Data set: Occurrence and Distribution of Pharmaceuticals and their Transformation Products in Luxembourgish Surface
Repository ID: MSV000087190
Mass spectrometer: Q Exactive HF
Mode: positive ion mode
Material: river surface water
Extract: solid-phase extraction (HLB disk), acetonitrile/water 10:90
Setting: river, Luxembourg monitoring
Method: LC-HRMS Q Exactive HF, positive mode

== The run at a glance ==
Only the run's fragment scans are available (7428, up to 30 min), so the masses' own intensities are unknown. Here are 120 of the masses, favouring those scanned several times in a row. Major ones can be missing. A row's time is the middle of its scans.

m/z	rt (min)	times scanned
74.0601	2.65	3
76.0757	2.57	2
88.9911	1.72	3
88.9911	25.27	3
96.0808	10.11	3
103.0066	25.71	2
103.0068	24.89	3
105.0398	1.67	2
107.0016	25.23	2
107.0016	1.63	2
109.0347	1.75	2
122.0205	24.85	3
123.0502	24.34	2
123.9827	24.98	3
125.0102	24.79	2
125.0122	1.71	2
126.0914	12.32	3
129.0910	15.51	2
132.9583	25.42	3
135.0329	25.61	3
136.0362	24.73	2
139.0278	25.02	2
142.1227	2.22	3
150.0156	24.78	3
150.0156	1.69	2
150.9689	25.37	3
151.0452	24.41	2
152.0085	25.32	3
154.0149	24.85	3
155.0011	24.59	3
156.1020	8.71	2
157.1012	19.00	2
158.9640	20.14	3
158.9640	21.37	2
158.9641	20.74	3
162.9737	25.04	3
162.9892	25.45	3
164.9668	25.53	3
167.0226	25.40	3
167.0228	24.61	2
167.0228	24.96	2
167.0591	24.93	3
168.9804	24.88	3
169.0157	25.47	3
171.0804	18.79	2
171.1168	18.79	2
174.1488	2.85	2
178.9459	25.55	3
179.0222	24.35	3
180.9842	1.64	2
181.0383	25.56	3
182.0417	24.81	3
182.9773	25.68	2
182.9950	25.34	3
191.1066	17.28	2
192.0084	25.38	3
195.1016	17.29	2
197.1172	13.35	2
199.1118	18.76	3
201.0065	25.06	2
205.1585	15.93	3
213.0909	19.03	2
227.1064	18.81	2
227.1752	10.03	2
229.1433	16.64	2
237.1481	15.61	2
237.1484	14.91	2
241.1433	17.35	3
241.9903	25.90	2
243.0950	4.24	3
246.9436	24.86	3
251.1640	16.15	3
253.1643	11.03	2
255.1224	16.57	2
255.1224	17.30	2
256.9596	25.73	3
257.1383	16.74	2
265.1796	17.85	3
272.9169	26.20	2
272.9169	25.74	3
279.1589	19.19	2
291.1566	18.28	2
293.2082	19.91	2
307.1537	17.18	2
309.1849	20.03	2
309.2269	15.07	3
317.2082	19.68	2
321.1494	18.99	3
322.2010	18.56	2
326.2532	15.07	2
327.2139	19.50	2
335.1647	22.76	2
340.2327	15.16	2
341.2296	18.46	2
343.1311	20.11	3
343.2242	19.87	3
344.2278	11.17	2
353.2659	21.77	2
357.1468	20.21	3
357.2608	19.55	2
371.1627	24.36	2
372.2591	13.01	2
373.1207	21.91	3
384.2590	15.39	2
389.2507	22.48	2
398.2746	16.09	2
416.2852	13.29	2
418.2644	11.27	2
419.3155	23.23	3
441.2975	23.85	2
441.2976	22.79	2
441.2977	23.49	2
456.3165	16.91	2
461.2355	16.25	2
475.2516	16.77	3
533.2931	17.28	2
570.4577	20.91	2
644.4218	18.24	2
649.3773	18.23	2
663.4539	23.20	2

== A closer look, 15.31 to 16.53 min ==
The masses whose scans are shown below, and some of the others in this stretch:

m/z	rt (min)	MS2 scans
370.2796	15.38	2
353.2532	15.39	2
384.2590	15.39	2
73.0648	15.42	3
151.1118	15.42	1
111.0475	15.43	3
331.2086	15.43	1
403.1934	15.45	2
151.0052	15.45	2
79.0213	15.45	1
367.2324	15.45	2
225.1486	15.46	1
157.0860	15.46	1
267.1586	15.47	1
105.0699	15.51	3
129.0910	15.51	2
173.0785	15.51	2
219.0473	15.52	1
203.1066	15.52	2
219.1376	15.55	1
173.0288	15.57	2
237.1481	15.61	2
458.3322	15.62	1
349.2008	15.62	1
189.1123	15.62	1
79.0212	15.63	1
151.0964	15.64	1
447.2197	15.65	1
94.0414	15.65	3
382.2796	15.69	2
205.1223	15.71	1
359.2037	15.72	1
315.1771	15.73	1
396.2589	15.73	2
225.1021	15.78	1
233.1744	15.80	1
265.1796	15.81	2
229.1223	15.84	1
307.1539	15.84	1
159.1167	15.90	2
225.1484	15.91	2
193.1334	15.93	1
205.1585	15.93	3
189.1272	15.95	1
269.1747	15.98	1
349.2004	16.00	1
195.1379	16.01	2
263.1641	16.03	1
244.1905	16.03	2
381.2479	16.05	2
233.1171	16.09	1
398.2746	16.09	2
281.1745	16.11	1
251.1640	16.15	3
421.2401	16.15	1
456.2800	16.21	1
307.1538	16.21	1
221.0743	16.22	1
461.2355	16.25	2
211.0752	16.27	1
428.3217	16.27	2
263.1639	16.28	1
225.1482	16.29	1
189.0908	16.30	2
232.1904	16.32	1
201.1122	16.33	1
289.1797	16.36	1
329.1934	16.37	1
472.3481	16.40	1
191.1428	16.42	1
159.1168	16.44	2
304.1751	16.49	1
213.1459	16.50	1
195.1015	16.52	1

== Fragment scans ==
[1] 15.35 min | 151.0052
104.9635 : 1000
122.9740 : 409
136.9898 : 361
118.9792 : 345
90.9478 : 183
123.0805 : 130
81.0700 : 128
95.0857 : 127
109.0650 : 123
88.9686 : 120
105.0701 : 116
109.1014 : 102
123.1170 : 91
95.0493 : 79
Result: Likely inorganic or metal-containing ion. Estimated probability 0.80.

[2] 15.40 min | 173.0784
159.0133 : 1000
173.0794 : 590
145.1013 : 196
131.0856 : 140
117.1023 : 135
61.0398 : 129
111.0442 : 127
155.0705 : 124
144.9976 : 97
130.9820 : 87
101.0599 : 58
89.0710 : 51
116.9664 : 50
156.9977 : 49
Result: Ion formula probably C6H14NaO4+. This ion alone may not settle the call.

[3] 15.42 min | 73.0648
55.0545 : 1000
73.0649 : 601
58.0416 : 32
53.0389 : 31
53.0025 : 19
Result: C4H9O+; most likely C4H8O as [M+H]+. No structure assigned. Estimated probability 0.95.
Chance of each structure for C4H8O [M+H]+:
Butanone, CCC(C)=O, p=0.29
2-methylpropanal, CC(C)C=O, p=0.11
other, p=0.60
Peaks:
73.0649 C4H9O+ (precursor)
55.0545 C4H7+ (loss of H2O)

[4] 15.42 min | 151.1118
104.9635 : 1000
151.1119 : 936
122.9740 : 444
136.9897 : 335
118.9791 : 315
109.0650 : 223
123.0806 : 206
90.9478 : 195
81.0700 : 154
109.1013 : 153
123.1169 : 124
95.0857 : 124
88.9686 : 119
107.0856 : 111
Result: Ion formula probably C10H15O+.

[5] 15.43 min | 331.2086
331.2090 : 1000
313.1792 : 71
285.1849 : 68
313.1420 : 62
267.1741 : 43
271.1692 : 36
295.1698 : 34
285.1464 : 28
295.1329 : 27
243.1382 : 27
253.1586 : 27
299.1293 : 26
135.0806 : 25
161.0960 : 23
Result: Ion formula probably C15H32NaO6+. This ion alone may not settle the call.

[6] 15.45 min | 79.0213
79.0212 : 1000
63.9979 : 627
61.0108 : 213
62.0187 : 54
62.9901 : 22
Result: C2H6OS, seen as [M+H]+; assigned to Dimethyl sulfoxide, C[S+](C)[O-]. Estimated probability 0.90.
Chance of each structure for C2H6OS [M+H]+:
Dimethyl sulfoxide, C[S+](C)[O-], p=0.90
other, p=0.10
Peaks:
79.0212 C2H7OS+ (precursor)
61.0108 C2H5S+ (loss of H2O)

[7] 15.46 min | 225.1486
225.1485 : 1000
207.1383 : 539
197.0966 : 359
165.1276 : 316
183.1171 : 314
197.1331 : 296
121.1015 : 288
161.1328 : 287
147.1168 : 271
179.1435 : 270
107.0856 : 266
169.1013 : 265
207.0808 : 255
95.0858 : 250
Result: C13H21O3+; most likely C13H20O3 as [M+H]+. No structure assigned. Estimated probability 0.78.
Peaks:
225.1485 C13H21O3+ (precursor)
207.1383 C13H19O2+ (loss of H2O)
179.1435 C12H19O+ (loss of CH2O2)
165.1276 C11H17O+ (loss of C2H4O2)
161.1328 C12H17+ (loss of CH2O2 + H2O)
147.1168 C11H15+ (loss of C2H6O3)
121.1015 C9H13+ (loss of C4H8O3)
107.0856 C8H11+ (loss of C5H10O3)
95.0858 C7H11+ (loss of C6H10O3)

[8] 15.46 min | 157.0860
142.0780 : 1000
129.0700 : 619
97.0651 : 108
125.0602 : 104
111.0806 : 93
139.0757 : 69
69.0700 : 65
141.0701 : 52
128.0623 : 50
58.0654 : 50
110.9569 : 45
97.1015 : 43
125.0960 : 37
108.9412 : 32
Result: Ion formula probably C8H13O3+. This ion alone may not settle the call.

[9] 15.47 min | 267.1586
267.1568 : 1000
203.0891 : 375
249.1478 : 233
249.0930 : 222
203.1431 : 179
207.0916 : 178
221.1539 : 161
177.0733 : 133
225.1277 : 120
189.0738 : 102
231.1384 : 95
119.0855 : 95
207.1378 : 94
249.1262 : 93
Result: Losses from the precursor: H2O to 249.1478, 2 H2O to 231.1384, CH2O2 to 221.1539, CH2O2 + H2O to 203.1431. Fragments with one fitting formula: 119.0855 C9H11+.

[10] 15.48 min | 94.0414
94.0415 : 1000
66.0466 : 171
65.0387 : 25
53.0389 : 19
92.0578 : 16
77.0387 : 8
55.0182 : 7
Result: Losses from the precursor: CO to 66.0466. Fragments with one fitting formula: 65.0387 C5H5+, 53.0389 C4H5+.

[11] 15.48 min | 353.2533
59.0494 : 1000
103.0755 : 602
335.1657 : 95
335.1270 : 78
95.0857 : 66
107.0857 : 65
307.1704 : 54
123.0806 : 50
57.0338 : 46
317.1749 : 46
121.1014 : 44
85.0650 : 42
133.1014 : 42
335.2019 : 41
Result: [M+H]+ of C17H36O7; a weak lead is CC(O)COC(C)COC(C)COC(C)COC(C)COC(C)O or something close to it. Estimated probability 0.51.
Chance of each structure for C17H36O7 [M+H]+:
CC(O)COC(C)COC(C)COC(C)COC(C)COC(C)O, p=0.08
CC(O)COC(C)COC(C)COC(C)COC(C)COCCO (in silico), p=0.08
CC(CO)OCC(C)OCC(C)OCC(C)OCC(C)OCCO (in silico), p=0.05
other, p=0.79
Peaks:
133.1014 C10H13+
123.0806 C8H11O+
121.1014 C9H13+
107.0857 C8H11+
103.0755 C5H11O2+
95.0857 C7H11+
85.0650 C5H9O+
59.0494 C3H7O+
57.0338 C3H5O+

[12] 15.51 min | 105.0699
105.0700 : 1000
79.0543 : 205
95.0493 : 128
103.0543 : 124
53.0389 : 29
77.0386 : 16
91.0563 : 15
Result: The ion is C8H9+.

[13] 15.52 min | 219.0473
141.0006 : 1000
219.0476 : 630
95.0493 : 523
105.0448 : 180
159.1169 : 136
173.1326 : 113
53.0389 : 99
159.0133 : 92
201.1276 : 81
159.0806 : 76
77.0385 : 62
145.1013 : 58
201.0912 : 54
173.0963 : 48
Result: [M+H]+ of C12H10O2S, probably Diphenylsulfone, O=S(=O)(c1ccccc1)c1ccccc1. Estimated probability 0.78.
Chance of each structure for C12H10O2S [M+H]+:
Diphenylsulfone, O=S(=O)(c1ccccc1)c1ccccc1, p=0.78
other, p=0.22
Peaks:
219.0476 C12H11O2S+ (precursor)
159.0806 C11H11O+ (loss of COS)
141.0006 C6H5O2S+ (piece *S(=O)(=O)c1ccccc1)
95.0493 C6H7O+ (loss of C6H4OS)
77.0385 C6H5+ phenyl
53.0389 C4H5+ (loss of C8H6O2S)

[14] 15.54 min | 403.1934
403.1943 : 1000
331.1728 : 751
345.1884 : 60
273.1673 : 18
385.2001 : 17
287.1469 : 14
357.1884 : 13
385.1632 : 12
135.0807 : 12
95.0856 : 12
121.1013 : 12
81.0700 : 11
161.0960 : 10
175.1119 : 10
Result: C17H32NaO9+; most likely C17H32O9 as [M+Na]+. No structure assigned. A better scan would help confirm this. Estimated probability 0.75.
Chance of each structure for C17H32O9 [M+Na]+:
C=CCOCCOCCOCCOCCOCCOCCOCC(=O)O, p=0.15
C=COCCOCCOCCOCCOCCOCCOCCC(=O)O, p=0.09
C=CC(=O)OCCOCCOCCOCCOCCOCCOCCO, p=0.03
other, p=0.73
Peaks:
403.1943 C17H32NaO9+ (precursor)
345.1884 C15H30NaO7+ (loss of C2H2O2)
331.1728 C14H28NaO7+ (loss of C3H4O2)

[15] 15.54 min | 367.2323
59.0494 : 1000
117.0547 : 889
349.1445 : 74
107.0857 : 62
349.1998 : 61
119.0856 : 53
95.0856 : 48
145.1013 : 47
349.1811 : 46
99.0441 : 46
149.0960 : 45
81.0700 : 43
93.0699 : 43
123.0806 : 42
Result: Ion formula probably C17H35O8+. Estimated probability 0.51.
Peaks:
149.0960 C10H13O+
145.1013 C11H13+
123.0806 C8H11O+
119.0856 C9H11+
117.0547 C5H9O3+
107.0857 C8H11+
99.0441 C5H7O2+
95.0856 C7H11+
93.0699 C7H9+
81.0700 C6H9+
59.0494 C3H7O+

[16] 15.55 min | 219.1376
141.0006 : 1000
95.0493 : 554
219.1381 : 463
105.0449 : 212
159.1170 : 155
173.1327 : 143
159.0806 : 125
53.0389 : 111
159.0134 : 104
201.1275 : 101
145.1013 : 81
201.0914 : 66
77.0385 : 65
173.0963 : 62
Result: The ion is C14H19O2+.

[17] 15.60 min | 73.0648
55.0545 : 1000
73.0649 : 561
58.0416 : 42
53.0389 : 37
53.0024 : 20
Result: C4H9O+; most likely C4H8O as [M+H]+. No structure assigned. Estimated probability 0.95.
Chance of each structure for C4H8O [M+H]+:
Butanone, CCC(C)=O, p=0.29
2-methylpropanal, CC(C)C=O, p=0.11
other, p=0.60
Peaks:
73.0649 C4H9O+ (precursor)
55.0545 C4H7+ (loss of H2O)

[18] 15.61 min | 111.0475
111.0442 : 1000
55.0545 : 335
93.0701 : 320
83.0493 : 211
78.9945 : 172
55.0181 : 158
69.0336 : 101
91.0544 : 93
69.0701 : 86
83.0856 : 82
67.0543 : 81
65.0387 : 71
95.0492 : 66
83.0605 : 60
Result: No confident match or formula.

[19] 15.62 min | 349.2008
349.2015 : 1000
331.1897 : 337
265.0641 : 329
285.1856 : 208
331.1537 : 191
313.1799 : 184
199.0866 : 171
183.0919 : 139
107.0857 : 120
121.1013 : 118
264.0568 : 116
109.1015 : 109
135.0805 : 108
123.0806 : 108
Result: C20H29O5+; most likely C20H28O5 as [M+H]+. No structure assigned. Estimated probability 0.84.
Peaks:
349.2015 C20H29O5+ (precursor)
331.1897 C20H27O4+ (loss of H2O)
313.1799 C20H25O3+ (loss of 2 H2O)
285.1856 C19H25O2+ (loss of CH2O2 + H2O)
135.0805 C9H11O+
123.0806 C8H11O+
121.1013 C9H13+
109.1015 C8H13+
107.0857 C8H11+

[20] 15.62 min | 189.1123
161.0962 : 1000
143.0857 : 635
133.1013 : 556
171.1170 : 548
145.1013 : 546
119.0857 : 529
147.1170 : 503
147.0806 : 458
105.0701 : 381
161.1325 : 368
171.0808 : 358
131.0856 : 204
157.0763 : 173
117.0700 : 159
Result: Fragments with one fitting formula: 157.0763 C10H9N2+.

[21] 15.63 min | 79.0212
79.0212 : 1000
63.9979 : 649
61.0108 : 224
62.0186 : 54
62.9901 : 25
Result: C2H6OS, seen as [M+H]+; assigned to Dimethyl sulfoxide, C[S+](C)[O-]. Estimated probability 0.90.
Chance of each structure for C2H6OS [M+H]+:
Dimethyl sulfoxide, C[S+](C)[O-], p=0.90
other, p=0.10
Peaks:
79.0212 C2H7OS+ (precursor)
61.0108 C2H5S+ (loss of H2O)

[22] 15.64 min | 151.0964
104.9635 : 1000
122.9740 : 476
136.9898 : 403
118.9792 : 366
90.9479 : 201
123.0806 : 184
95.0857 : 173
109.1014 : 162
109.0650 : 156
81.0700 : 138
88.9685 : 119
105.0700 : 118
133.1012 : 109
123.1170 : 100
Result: C6H15O4+; most likely C6H14O4 as [M+H]+. No structure assigned. Some main peaks are unassigned, so the spectrum may be mixed.

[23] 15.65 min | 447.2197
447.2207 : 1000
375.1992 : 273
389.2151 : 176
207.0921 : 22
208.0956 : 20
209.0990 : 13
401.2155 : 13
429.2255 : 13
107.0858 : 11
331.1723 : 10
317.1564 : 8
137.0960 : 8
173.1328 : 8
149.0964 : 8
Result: C19H36NaO10+; most likely C19H36O10 as [M+Na]+. No structure assigned. Estimated probability 0.83. Likely class: Carboxylic acids and derivatives. A better scan would help confirm this.
Chance of each structure for C19H36O10 [M+Na]+:
C=COCCOCCOCCOCCOCCOCCOCCOCCC(=O)O, p=0.23
other, p=0.77
Peaks:
447.2207 C19H36NaO10+ (precursor)
401.2155 C18H34NaO8+ (loss of CH2O2)
389.2151 C17H34NaO8+ (loss of C2H2O2)
375.1992 C16H32NaO8+ (loss of C3H4O2)

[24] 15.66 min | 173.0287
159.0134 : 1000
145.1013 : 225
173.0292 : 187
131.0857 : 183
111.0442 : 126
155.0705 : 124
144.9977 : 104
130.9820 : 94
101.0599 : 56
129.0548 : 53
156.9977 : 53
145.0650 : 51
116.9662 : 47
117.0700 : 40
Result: Losses from the precursor: C2H4 to 144.9977. Fragments with one fitting formula: 111.0442 C6H7O2+, 101.0599 C5H9O2+.

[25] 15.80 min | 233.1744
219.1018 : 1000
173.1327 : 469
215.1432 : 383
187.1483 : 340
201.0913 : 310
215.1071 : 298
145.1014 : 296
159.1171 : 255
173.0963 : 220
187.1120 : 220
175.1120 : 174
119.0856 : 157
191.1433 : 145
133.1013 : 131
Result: Ion formula probably C12H25O4+. The call may need more than this one scan.

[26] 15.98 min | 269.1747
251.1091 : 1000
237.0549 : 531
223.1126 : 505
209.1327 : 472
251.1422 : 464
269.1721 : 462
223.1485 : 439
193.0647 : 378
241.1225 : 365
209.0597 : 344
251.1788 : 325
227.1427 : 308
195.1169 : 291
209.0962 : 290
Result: Ion formula probably C15H25O4+.

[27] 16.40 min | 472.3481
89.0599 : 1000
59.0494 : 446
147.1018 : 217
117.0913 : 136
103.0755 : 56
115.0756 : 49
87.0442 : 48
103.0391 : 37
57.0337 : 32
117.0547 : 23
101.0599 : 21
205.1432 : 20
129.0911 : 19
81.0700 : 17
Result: C22H50NO9+; most likely C22H46O9 as [M+NH4]+. No structure assigned. Estimated probability 0.90.
Peaks:
147.1018 C7H15O3+
117.0913 C6H13O2+
115.0756 C6H11O2+
103.0755 C5H11O2+
89.0599 C4H9O2+
87.0442 C4H7O2+
59.0494 C3H7O+

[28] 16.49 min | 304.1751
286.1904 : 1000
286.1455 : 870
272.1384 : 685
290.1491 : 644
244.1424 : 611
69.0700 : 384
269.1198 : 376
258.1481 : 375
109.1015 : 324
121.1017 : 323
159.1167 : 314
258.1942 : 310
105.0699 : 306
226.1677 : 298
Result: Ion formula probably C14H26NO6+. A better scan would help confirm this.

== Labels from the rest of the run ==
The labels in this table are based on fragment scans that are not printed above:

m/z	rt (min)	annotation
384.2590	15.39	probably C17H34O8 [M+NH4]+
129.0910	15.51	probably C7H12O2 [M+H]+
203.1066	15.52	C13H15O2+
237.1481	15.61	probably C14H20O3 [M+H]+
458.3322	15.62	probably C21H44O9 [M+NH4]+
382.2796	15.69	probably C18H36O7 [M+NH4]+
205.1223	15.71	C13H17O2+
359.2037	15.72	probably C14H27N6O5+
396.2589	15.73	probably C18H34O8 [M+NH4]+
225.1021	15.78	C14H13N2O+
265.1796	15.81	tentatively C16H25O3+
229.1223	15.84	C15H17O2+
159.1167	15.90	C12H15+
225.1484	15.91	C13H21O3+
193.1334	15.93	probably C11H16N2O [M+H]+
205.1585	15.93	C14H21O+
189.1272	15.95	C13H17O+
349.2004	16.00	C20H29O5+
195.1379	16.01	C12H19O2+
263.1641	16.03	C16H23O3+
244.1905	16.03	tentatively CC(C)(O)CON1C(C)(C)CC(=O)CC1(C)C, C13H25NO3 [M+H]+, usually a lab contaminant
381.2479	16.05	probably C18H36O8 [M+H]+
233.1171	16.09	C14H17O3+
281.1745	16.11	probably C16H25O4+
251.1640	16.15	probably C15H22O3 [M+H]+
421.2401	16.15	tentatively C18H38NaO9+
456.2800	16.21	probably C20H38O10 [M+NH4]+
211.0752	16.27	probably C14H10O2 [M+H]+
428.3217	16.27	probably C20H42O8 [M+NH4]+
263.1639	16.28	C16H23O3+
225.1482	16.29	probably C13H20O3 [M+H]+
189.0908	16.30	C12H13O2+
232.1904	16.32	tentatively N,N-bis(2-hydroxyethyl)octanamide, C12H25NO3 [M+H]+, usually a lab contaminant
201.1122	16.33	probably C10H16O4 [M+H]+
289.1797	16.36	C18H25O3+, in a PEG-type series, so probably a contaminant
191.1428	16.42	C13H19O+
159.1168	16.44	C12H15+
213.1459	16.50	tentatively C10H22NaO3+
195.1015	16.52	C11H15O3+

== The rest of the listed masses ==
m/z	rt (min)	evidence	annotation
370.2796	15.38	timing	probably [M+NH4]+ of the molecule that gives 353.2532 (tentatively CC(O)COC(C)COC(C)COC(C)COC(C)COC(C)O or an isomer), usually a lab contaminant
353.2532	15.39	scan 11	tentatively CC(O)COC(C)COC(C)COC(C)COC(C)COC(C)O or an isomer, C17H36O7 [M+H]+, usually a lab contaminant
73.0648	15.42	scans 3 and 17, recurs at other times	probably C4H8O [M+H]+ (perhaps background, or a peak's tail)
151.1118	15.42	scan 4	tentatively C10H15O+
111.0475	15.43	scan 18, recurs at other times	no label (perhaps background, or a peak's tail)
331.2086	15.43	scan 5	tentatively C15H32NaO6+
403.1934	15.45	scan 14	probably C17H32O9 [M+Na]+
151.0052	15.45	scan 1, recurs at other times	probably an inorganic or metal-containing ion (perhaps background, or a peak's tail)
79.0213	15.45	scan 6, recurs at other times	Dimethyl sulfoxide, C2H6OS [M+H]+, usually a lab contaminant (perhaps background, or a peak's tail)
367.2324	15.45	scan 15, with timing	probably [M+H]+ of the molecule that gives 384.2590 (C17H34O8)
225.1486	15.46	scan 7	probably C13H20O3 [M+H]+
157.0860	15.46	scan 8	tentatively C8H13O3+
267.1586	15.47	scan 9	no label
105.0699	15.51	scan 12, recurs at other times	probably C8H9+ (perhaps background, or a peak's tail)
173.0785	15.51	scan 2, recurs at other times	tentatively C6H14NaO4+ (perhaps background, or a peak's tail)
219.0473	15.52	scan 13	likely Diphenylsulfone, C12H10O2S [M+H]+, usually a lab contaminant
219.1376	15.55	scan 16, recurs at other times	probably C14H19O2+ (perhaps background, or a peak's tail)
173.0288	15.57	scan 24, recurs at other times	no label (perhaps background, or a peak's tail)
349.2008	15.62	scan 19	probably C20H28O5 [M+H]+
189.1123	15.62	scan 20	no label
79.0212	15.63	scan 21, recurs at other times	Dimethyl sulfoxide, C2H6OS [M+H]+, usually a lab contaminant (perhaps background, or a peak's tail)
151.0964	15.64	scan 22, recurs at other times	probably C6H14O4 [M+H]+ (the spectrum may be mixed) (perhaps background, or a peak's tail)
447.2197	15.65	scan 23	probably C19H36O10 [M+Na]+
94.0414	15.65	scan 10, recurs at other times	no label (perhaps background, or a peak's tail)
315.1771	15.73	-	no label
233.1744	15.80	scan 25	tentatively C12H25O4+
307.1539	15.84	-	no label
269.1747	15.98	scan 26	tentatively C15H25O4+
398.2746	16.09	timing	probably [M+NH4]+ of the molecule that gives 381.2479 (C18H36O8)
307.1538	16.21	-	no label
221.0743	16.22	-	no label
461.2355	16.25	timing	probably [M+Na]+ of the molecule that gives 456.2800 (C20H38O10)
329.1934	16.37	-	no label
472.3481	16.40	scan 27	probably C22H46O9 [M+NH4]+
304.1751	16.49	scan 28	tentatively C14H26NO6+

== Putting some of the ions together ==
- At 15.39 min, 2 masses probably come from one molecule, tentatively CC(O)COC(C)COC(C)COC(C)COC(C)COC(C)O or an isomer (C17H36O7), usually a lab contaminant: 353.2532 [M+H]+ and 370.2796 [M+NH4]+.
- At 15.39 min, 2 masses probably come from one molecule, C17H34O8: 384.2590 [M+NH4]+ and 367.2324 [M+H]+.
- At 16.05 min, 2 masses probably come from one molecule, C18H36O8: 381.2479 [M+H]+ and 398.2746 [M+NH4]+.
- At 16.21 min, 2 masses probably come from one molecule, C20H38O10: 456.2800 [M+NH4]+ and 461.2355 [M+Na]+.